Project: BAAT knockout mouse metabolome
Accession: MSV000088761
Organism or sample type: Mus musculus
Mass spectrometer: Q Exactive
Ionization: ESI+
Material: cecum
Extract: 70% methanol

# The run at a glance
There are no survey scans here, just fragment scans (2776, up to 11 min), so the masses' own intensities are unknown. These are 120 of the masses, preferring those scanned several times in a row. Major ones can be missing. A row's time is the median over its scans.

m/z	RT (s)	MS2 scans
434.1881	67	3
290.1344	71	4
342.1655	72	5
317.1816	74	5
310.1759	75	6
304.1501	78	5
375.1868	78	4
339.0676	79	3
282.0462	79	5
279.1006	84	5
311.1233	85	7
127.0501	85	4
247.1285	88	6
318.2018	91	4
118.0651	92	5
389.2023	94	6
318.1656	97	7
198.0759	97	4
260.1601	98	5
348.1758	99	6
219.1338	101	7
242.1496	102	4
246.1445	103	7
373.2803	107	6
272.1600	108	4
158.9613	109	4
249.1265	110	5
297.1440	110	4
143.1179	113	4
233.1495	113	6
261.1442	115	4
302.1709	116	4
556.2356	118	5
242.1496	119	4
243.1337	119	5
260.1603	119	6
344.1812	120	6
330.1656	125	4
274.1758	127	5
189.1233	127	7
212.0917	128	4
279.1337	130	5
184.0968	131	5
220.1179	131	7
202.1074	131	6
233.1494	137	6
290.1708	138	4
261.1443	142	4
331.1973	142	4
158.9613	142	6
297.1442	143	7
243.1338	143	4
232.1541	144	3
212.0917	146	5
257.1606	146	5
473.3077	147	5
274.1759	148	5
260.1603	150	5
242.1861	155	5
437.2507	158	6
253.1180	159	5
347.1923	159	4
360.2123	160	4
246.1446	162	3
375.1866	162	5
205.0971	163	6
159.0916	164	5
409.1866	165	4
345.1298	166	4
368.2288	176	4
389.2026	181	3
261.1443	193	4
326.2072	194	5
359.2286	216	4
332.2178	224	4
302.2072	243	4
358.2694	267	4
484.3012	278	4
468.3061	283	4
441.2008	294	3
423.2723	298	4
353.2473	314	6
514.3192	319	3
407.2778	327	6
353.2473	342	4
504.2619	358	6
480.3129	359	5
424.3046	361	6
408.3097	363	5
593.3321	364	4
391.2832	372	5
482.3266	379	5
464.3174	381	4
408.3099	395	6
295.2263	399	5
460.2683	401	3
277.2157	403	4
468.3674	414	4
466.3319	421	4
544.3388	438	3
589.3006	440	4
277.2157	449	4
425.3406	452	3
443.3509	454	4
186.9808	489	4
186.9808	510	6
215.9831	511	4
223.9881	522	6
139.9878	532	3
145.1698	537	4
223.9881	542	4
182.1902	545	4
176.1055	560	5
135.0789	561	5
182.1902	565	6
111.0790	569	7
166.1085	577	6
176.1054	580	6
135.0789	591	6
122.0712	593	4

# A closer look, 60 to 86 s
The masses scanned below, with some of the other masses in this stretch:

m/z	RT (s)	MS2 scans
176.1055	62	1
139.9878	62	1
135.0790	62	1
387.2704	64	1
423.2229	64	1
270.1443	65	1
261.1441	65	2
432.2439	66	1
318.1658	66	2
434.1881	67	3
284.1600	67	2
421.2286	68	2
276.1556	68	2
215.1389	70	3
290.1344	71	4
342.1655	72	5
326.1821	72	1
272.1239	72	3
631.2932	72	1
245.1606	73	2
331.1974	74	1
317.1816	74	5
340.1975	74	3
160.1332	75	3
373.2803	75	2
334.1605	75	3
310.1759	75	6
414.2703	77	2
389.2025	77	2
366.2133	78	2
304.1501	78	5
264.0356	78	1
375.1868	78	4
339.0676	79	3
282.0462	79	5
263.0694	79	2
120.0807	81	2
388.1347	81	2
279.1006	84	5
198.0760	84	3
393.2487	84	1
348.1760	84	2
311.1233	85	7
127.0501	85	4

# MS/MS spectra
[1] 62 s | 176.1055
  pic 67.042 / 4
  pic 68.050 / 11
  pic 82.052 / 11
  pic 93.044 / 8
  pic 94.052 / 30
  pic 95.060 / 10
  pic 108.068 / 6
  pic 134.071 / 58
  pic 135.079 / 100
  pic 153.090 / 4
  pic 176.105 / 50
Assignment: Small ions: 134.071 C7H8N3+, 68.050 C4H6N+. No formula scored well. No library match.

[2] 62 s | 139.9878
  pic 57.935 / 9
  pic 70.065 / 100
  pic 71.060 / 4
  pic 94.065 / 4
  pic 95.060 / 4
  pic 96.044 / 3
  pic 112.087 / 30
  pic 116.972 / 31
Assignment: Likely inorganic or metal-containing ion. A better scan would help confirm this.

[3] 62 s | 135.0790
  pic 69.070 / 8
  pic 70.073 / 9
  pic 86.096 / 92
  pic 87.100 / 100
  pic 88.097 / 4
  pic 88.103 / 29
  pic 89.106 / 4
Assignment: Small ions: 86.096 C5H12N+, 69.070 C5H9+. Often a marker: 86.096 (leucine or isoleucine immonium); isomers are possible. No formula scored well. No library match.

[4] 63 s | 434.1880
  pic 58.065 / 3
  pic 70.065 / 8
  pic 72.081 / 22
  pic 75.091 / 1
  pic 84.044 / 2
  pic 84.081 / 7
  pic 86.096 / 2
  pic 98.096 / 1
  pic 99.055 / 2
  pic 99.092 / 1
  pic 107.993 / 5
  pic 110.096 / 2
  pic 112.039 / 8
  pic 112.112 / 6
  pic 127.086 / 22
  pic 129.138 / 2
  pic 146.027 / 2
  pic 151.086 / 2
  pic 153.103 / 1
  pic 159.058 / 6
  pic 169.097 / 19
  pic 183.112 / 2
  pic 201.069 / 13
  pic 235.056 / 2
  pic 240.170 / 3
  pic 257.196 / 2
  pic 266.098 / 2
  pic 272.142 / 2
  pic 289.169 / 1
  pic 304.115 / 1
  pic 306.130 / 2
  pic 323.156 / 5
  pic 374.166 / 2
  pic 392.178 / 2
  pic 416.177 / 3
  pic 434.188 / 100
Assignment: Likely formula C17H31N5O4S2 ([M+H]+, ion C17H32N5O4S2+). Likely class: Carboxylic acids and derivatives.
Peak formulas, by exact mass:
- 434.188 = C17H32N5O4S2+ precursor
- 416.177 = C17H30N5O3S2+
- 392.178 = C15H30N5O3S2+
- 374.166 = C15H28N5O2S2+
- 323.156 = C12H27N4O2S2+
- 306.130 = C12H24N3O2S2+
- 304.115 = C12H22N3O2S2+
- 289.169 = C12H25N4O2S+
- 272.142 = C12H22N3O2S+
- 266.098 = C9H20N3O2S2+
- 257.196 = C12H25N4O2+
- 240.170 = C12H22N3O2+
- 183.112 = C9H15N2O2+
- 169.097 = C8H13N2O2+
- 159.058 = C6H11N2OS+
- 153.103 = C8H13N2O+
- 151.086 = C8H11N2O+
- 146.027 = C5H8NO2S+
- 129.138 = C7H17N2+
- 127.086 = C6H11N2O+
- 112.112 = C7H14N+
- 112.039 = C5H6NO2+
- 110.096 = C7H12N+
- 107.993 = C2H6NS2+
- 99.092 = C5H11N2+
- 99.055 = C4H7N2O+
- 98.096 = C6H12N+
- 86.096 = C5H12N+
- 84.081 = C5H10N+
- 84.044 = C4H6NO+
- 75.091 = C3H11N2+
- 72.081 = C4H10N+
- 70.065 = C4H8N+
- 58.065 = C3H8N+

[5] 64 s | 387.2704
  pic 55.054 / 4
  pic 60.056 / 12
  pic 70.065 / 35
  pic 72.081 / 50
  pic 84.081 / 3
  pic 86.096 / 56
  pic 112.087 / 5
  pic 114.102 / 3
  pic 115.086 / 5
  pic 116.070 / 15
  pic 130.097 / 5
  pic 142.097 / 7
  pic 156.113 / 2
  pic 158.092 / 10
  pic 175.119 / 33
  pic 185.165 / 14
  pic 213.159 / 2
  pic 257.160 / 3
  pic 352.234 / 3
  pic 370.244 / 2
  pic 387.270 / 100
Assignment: Tentatively VIR, CCC(C)C(NC(=O)C(N)C(C)C)C(=O)NC(CCCN=C(N)N)C(=O)O or a related isomer (C17H34N6O4, [M+H]+). Likely class: Polypeptides.
Chance of each structure for C17H34N6O4 [M+H]+:
- 0.18 VIR, CCC(C)C(NC(=O)C(N)C(C)C)C(=O)NC(CCCN=C(N)N)C(=O)O
- 0.10 valylleucylarginine, CC(C)CC(NC(=O)C(N)C(C)C)C(=O)NC(CCCN=C(N)N)C(=O)O
- 0.72 something else
Peak formulas, by exact mass:
- 387.270 = C17H35N6O4+ precursor
- 370.244 = C17H32N5O4+
- 352.234 = C17H30N5O3+
- 257.160 = C11H21N4O3+
- 213.159 = C11H21N2O2+
- 185.165 = C10H21N2O+
- 175.119 = C6H15N4O2+
- 158.092 = C6H12N3O2+
- 142.097 = C6H12N3O+
- 130.097 = C5H12N3O+
- 116.070 = C5H10NO2+
- 115.086 = C5H11N2O+
- 114.102 = C5H12N3+
- 112.087 = C5H10N3+
- 86.096 = C5H12N+
- 84.081 = C5H10N+
- 72.081 = C4H10N+
- 70.065 = C4H8N+
- 55.054 = C4H7+

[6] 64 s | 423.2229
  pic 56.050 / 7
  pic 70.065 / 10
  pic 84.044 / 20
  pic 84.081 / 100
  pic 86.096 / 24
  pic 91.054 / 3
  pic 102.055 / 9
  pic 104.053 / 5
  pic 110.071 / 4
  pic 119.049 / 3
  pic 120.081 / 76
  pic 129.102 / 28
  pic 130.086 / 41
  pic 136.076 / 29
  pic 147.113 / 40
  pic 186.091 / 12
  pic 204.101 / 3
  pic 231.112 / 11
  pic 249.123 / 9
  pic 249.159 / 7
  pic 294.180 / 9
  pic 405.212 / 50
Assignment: [M+H]+ of C20H30N4O6; probably glutamylphenylalanyllysine, NCCCCC(NC(=O)C(Cc1ccccc1)NC(=O)C(N)CCC(=O)O)C(=O)O or a near isomer. Likely class: Polypeptides.
Peak formulas, by exact mass:
- 405.212 = C20H29N4O5+
- 294.180 = C15H24N3O3+
- 249.159 = C14H21N2O2+
- 249.123 = C13H17N2O3+
- 231.112 = C13H15N2O2+
- 186.091 = C12H12NO+
- 147.113 = C6H15N2O2+
- 136.076 = C8H10NO+
- 130.086 = C6H12NO2+
- 129.102 = C6H13N2O+
- 120.081 = C8H10N+
- 102.055 = C4H8NO2+
- 86.096 = C5H12N+
- 84.081 = C5H10N+
- 84.044 = C4H6NO+
- 70.065 = C4H8N+
- 56.050 = C3H6N+

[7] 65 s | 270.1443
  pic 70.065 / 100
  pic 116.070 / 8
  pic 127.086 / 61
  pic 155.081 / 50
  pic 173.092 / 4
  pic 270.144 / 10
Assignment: [M+H]+ of C12H19N3O4; probably Gly-Pro-Pro, NCC(=O)N1CCCC1C(=O)N1CCCC1C(=O)O or a near isomer. Likely class: Polypeptides.
Peak formulas, by exact mass:
- 270.144 = C12H20N3O4+ precursor
- 173.092 = C7H13N2O3+
- 155.081 = C7H11N2O2+
- 127.086 = C6H11N2O+
- 116.070 = C5H10NO2+
- 70.065 = C4H8N+

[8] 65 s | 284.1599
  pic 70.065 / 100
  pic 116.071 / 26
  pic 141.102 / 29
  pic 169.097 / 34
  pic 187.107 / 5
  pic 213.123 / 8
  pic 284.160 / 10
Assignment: [M+H]+ of C13H21N3O4; probably Pro-Ala-Pro, CC(NC(=O)C1CCCN1)C(=O)N1CCCC1C(=O)O or a near isomer.
Peak formulas, by exact mass:
- 284.160 = C13H22N3O4+ precursor
- 213.123 = C10H17N2O3+
- 187.107 = C8H15N2O3+
- 169.097 = C8H13N2O2+
- 141.102 = C7H13N2O+
- 116.071 = C5H10NO2+
- 70.065 = C4H8N+

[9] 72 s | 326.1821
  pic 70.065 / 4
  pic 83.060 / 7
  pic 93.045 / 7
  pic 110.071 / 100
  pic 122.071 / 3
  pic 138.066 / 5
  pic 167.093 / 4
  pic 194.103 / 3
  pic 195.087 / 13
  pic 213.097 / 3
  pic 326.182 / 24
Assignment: Likely formula C14H23N5O4 ([M+H]+, ion C14H24N5O4+). Likely class: Polypeptides.
Chance of each structure for C14H23N5O4 [M+H]+:
- 0.06 CC(C)CC(NC(=O)CNC(=O)C(N)Cc1cnc[nH]1)C(=O)O
- 0.05 CCC(C)C(NC(=O)CNC(=O)C(N)Cc1cnc[nH]1)C(=O)O
- 0.89 something else
Peak formulas, by exact mass:
- 326.182 = C14H24N5O4+ precursor
- 195.087 = C8H11N4O2+
- 138.066 = C6H8N3O+
- 110.071 = C5H8N3+
- 93.045 = C5H5N2+
- 83.060 = C4H7N2+
- 70.065 = C4H8N+

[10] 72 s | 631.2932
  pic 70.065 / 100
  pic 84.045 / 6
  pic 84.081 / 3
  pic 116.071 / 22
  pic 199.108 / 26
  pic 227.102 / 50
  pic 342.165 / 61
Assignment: Tentative composition C26H43N6O12+.
Peak formulas, by exact mass:
- 342.165 = C15H24N3O6+
- 227.102 = C10H15N2O4+
- 199.108 = C9H15N2O3+
- 116.071 = C5H10NO2+
- 84.045 = C4H6NO+
- 70.065 = C4H8N+

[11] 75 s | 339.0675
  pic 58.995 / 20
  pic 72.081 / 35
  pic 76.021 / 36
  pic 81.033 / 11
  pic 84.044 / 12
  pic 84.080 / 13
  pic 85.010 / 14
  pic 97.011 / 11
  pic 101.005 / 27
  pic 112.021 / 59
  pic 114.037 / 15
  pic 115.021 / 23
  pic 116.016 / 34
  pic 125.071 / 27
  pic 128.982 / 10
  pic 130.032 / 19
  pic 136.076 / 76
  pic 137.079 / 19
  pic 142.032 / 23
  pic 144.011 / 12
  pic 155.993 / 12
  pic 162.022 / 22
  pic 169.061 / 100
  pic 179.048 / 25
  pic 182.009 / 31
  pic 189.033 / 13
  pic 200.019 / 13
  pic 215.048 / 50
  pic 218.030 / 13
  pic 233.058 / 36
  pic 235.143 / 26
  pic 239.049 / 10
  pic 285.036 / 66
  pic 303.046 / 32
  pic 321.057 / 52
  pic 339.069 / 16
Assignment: Neutral losses: H2O to 321.057, 2 H2O to 303.046, 3 H2O to 285.036. Small ions: 136.076 C8H10NO+, 125.071 C6H9N2O+, 84.080 C5H10N+, 84.044 C4H6NO+, 81.033 C5H5O+, 72.081 C4H10N+. Often a marker: 136.076 (tyrosine immonium); isomers are possible. Candidate ion formulas, none certain: C11H19N2O6S2+, score 0.25. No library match.

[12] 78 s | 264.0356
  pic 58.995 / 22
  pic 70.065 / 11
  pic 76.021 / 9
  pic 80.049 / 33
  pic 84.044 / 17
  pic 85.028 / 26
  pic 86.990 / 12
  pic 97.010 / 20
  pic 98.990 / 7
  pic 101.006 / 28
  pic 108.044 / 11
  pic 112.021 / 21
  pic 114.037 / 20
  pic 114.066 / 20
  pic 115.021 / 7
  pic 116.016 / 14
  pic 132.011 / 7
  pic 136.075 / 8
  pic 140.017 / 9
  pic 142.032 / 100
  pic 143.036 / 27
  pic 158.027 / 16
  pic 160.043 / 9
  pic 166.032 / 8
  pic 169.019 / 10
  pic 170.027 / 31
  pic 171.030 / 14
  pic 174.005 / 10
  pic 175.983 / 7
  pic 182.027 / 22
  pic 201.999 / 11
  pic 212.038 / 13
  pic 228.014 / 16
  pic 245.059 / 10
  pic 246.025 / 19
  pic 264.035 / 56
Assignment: Tentative composition C9H14NO4S2+.
Peak formulas, by exact mass:
- 264.035 = C9H14NO4S2+ precursor
- 246.025 = C9H12NO3S2+
- 228.014 = C9H10NO2S2+
- 212.038 = C9H10NO3S+
- 201.999 = C7H8NO2S2+
- 182.027 = C8H8NO2S+
- 175.983 = C5H6NO2S2+
- 174.005 = C6H8NOS2+
- 170.027 = C7H8NO2S+
- 166.032 = C8H8NOS+
- 160.043 = C6H10NO2S+
- 158.027 = C6H8NO2S+
- 142.032 = C6H8NOS+
- 140.017 = C6H6NOS+
- 136.075 = C8H10NO+
- 132.011 = C4H6NO2S+
- 116.016 = C4H6NOS+
- 115.021 = C5H7OS+
- 114.037 = C5H8NS+
- 112.021 = C5H6NS+
- 108.044 = C6H6NO+
- 101.006 = C4H5OS+
- 98.990 = C4H3OS+
- 97.010 = C5H5S+
- 86.990 = C3H3OS+
- 85.028 = C4H5O2+
- 84.044 = C4H6NO+
- 80.049 = C5H6N+
- 76.021 = C2H6NS+
- 70.065 = C4H8N+
- 58.995 = C2H3S+

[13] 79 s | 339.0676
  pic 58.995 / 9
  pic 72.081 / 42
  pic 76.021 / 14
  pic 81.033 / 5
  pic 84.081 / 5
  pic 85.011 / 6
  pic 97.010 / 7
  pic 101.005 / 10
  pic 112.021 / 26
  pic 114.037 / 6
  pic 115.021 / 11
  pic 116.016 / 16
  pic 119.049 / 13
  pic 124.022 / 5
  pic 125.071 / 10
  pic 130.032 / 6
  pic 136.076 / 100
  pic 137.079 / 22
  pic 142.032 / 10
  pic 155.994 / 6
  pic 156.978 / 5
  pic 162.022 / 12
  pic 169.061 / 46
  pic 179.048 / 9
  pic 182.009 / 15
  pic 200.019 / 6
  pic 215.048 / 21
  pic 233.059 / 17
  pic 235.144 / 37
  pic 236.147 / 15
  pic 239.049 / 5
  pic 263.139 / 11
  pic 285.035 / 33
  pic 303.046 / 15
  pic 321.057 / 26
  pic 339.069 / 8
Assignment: Tentative composition C13H16NaO9+. Another ion of the same compound would help confirm this. Much of the strong signal is not assigned to this ion.

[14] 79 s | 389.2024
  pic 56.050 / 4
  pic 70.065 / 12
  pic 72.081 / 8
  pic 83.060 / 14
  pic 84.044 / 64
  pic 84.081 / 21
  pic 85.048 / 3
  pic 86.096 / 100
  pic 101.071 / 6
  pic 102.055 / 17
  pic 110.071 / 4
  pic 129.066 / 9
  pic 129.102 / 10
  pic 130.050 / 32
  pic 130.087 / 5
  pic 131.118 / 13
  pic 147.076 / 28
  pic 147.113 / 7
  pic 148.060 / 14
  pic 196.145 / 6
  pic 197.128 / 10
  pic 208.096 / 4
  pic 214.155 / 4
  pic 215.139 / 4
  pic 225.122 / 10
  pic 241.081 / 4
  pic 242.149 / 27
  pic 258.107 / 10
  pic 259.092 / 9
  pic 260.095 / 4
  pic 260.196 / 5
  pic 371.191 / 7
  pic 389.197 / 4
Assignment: Tentatively Leu-Glu-Gln, CC(C)CC(N)C(=O)NC(CCC(=O)O)C(=O)NC(CCC(N)=O)C(=O)O or a related isomer (C16H28N4O7, [M+H]+).
Chance of each structure for C16H28N4O7 [M+H]+:
- 0.07 Leu-Glu-Gln, CC(C)CC(N)C(=O)NC(CCC(=O)O)C(=O)NC(CCC(N)=O)C(=O)O
- 0.03 Glu-Ile-Gln, CCC(C)C(NC(=O)C(N)CCC(=O)O)C(=O)NC(CCC(N)=O)C(=O)O
- 0.90 something else
Peak formulas, by exact mass:
- 371.191 = C16H27N4O6+
- 260.196 = C12H26N3O3+
- 259.092 = C10H15N2O6+
- 242.149 = C11H20N3O3+
- 241.081 = C10H13N2O5+
- 225.122 = C11H17N2O3+
- 214.155 = C10H20N3O2+
- 197.128 = C10H17N2O2+
- 196.145 = C10H18N3O+
- 148.060 = C5H10NO4+
- 147.113 = C6H15N2O2+
- 147.076 = C5H11N2O3+
- 131.118 = C6H15N2O+
- 130.087 = C6H12NO2+
- 130.050 = C5H8NO3+
- 129.102 = C6H13N2O+
- 129.066 = C5H9N2O2+
- 110.071 = C5H8N3+
- 102.055 = C4H8NO2+
- 101.071 = C4H9N2O+
- 86.096 = C5H12N+
- 84.081 = C5H10N+
- 84.044 = C4H6NO+
- 83.060 = C4H7N2+
- 72.081 = C4H10N+
- 70.065 = C4H8N+

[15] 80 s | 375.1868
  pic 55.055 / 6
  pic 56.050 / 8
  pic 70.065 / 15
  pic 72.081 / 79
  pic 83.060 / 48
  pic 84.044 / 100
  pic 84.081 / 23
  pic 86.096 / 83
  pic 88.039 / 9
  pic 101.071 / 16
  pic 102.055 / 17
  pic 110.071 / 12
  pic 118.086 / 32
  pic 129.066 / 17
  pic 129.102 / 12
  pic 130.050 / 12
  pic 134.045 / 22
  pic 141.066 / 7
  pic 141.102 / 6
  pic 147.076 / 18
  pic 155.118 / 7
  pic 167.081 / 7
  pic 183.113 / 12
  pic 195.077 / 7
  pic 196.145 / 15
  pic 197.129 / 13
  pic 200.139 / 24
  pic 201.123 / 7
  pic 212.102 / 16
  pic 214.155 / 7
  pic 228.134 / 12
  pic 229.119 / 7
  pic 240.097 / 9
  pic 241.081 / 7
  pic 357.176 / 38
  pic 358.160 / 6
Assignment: Tentatively Leu-Asp-Gln, CC(C)CC(N)C(=O)NC(CC(=O)O)C(=O)NC(CCC(N)=O)C(=O)O or a related isomer (C15H26N4O7, [M+H]+). Likely class: Polypeptides.
Chance of each structure for C15H26N4O7 [M+H]+:
- 0.16 Leu-Asp-Gln, CC(C)CC(N)C(=O)NC(CC(=O)O)C(=O)NC(CCC(N)=O)C(=O)O
- 0.84 something else
Peak formulas, by exact mass:
- 358.160 = C15H24N3O7+
- 357.176 = C15H25N4O6+
- 241.081 = C10H13N2O5+
- 240.097 = C10H14N3O4+
- 229.119 = C10H17N2O4+
- 228.134 = C10H18N3O3+
- 214.155 = C10H20N3O2+
- 212.102 = C9H14N3O3+
- 201.123 = C9H17N2O3+
- 200.139 = C9H18N3O2+
- 197.129 = C10H17N2O2+
- 196.145 = C10H18N3O+
- 195.077 = C9H11N2O3+
- 183.113 = C9H15N2O2+
- 167.081 = C8H11N2O2+
- 155.118 = C8H15N2O+
- 147.076 = C5H11N2O3+
- 141.102 = C7H13N2O+
- 141.066 = C6H9N2O2+
- 134.045 = C4H8NO4+
- 130.050 = C5H8NO3+
- 129.102 = C6H13N2O+
- 129.066 = C5H9N2O2+
- 118.086 = C5H12NO2+
- 110.071 = C5H8N3+
- 102.055 = C4H8NO2+
- 101.071 = C4H9N2O+
- 88.039 = C3H6NO2+
- 86.096 = C5H12N+
- 84.081 = C5H10N+
- 84.044 = C4H6NO+
- 83.060 = C4H7N2+
- 72.081 = C4H10N+
- 70.065 = C4H8N+
- 56.050 = C3H6N+
- 55.055 = C4H7+

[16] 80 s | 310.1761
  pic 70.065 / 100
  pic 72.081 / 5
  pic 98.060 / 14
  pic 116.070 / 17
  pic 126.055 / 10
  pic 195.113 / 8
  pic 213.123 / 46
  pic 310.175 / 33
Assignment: [M+H]+ of C15H23N3O4; probably Pro-Pro-Pro, O=C(O)C1CCCN1C(=O)C1CCCN1C(=O)C1CCCN1 or a near isomer. Likely class: Polypeptides.
Peak formulas, by exact mass:
- 310.175 = C15H24N3O4+ precursor
- 213.123 = C10H17N2O3+
- 195.113 = C10H15N2O2+
- 126.055 = C6H8NO2+
- 116.070 = C5H10NO2+
- 98.060 = C5H8NO+
- 72.081 = C4H10N+
- 70.065 = C4H8N+

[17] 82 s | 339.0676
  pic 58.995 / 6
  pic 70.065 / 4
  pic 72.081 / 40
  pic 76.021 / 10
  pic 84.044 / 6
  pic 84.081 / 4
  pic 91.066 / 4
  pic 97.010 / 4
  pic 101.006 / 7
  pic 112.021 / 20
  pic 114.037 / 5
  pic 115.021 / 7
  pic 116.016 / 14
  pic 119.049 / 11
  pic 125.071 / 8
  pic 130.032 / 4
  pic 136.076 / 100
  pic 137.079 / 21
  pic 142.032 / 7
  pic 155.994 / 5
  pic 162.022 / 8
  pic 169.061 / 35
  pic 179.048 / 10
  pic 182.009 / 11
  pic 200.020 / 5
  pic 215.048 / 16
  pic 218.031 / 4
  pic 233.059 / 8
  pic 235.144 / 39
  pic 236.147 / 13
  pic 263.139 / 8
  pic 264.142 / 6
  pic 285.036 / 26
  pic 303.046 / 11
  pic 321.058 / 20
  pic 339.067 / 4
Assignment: Tentative composition C13H16NaO9+. Another ion of the same compound would help confirm this. Much of the strong signal is not assigned to this ion.

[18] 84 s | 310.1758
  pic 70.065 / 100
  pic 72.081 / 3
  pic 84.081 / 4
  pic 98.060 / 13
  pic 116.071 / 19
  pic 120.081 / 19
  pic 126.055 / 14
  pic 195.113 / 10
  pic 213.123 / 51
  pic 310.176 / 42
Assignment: [M+H]+ of C15H23N3O4; probably Pro-Pro-Pro, O=C(O)C1CCCN1C(=O)C1CCCN1C(=O)C1CCCN1 or a near isomer. Likely class: Polypeptides.
Peak formulas, by exact mass:
- 310.176 = C15H24N3O4+ precursor
- 213.123 = C10H17N2O3+
- 195.113 = C10H15N2O2+
- 126.055 = C6H8NO2+
- 120.081 = C8H10N+
- 116.071 = C5H10NO2+
- 98.060 = C5H8NO+
- 70.065 = C4H8N+

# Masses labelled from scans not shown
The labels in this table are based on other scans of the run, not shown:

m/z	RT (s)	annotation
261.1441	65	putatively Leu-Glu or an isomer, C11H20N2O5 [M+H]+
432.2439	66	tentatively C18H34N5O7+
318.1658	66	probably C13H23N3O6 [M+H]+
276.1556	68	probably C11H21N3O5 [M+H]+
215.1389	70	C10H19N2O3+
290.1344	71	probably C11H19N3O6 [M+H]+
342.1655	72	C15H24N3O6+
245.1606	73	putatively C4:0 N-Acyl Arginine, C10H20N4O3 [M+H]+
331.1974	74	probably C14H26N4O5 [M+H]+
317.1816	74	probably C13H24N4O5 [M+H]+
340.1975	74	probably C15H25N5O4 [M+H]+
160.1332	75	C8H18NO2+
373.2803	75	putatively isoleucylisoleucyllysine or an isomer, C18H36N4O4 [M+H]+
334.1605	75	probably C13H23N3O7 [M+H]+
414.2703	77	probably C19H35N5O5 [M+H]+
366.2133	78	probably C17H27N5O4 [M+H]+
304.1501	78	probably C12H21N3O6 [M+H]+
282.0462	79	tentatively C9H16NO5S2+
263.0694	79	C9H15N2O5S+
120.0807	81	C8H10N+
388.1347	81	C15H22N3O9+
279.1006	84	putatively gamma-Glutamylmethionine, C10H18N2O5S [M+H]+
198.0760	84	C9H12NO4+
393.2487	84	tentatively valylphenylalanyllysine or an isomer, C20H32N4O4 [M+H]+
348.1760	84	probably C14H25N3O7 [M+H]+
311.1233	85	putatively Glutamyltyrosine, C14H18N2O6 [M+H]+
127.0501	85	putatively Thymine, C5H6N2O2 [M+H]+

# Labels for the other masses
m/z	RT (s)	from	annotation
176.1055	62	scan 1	unlabelled
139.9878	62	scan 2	probably an inorganic or metal-containing ion
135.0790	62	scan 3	unlabelled
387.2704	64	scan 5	tentatively VIR or an isomer, C17H34N6O4 [M+H]+
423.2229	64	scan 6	likely glutamylphenylalanyllysine or an isomer, C20H30N4O6 [M+H]+
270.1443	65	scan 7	likely Gly-Pro-Pro or an isomer, C12H19N3O4 [M+H]+
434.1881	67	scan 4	probably C17H31N5O4S2 [M+H]+
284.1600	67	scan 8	likely Pro-Ala-Pro or an isomer, C13H21N3O4 [M+H]+
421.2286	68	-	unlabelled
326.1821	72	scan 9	probably C14H23N5O4 [M+H]+
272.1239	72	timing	probably [M+H-H2O]+ of the molecule that gives 290.1344 (C11H19N3O6)
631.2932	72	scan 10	tentatively C26H43N6O12+
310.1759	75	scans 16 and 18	likely Pro-Pro-Pro or an isomer, C15H23N3O4 [M+H]+
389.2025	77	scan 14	tentatively Leu-Glu-Gln or an isomer, C16H28N4O7 [M+H]+
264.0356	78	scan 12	tentatively C9H14NO4S2+
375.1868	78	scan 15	tentatively Leu-Asp-Gln or an isomer, C15H26N4O7 [M+H]+
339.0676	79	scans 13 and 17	tentatively C13H16NaO9+ (the spectrum may be mixed)

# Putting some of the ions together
- At 71 s, 2 masses probably come from one molecule, C11H19N3O6: 290.1344 [M+H]+ and 272.1239 [M+H-H2O]+.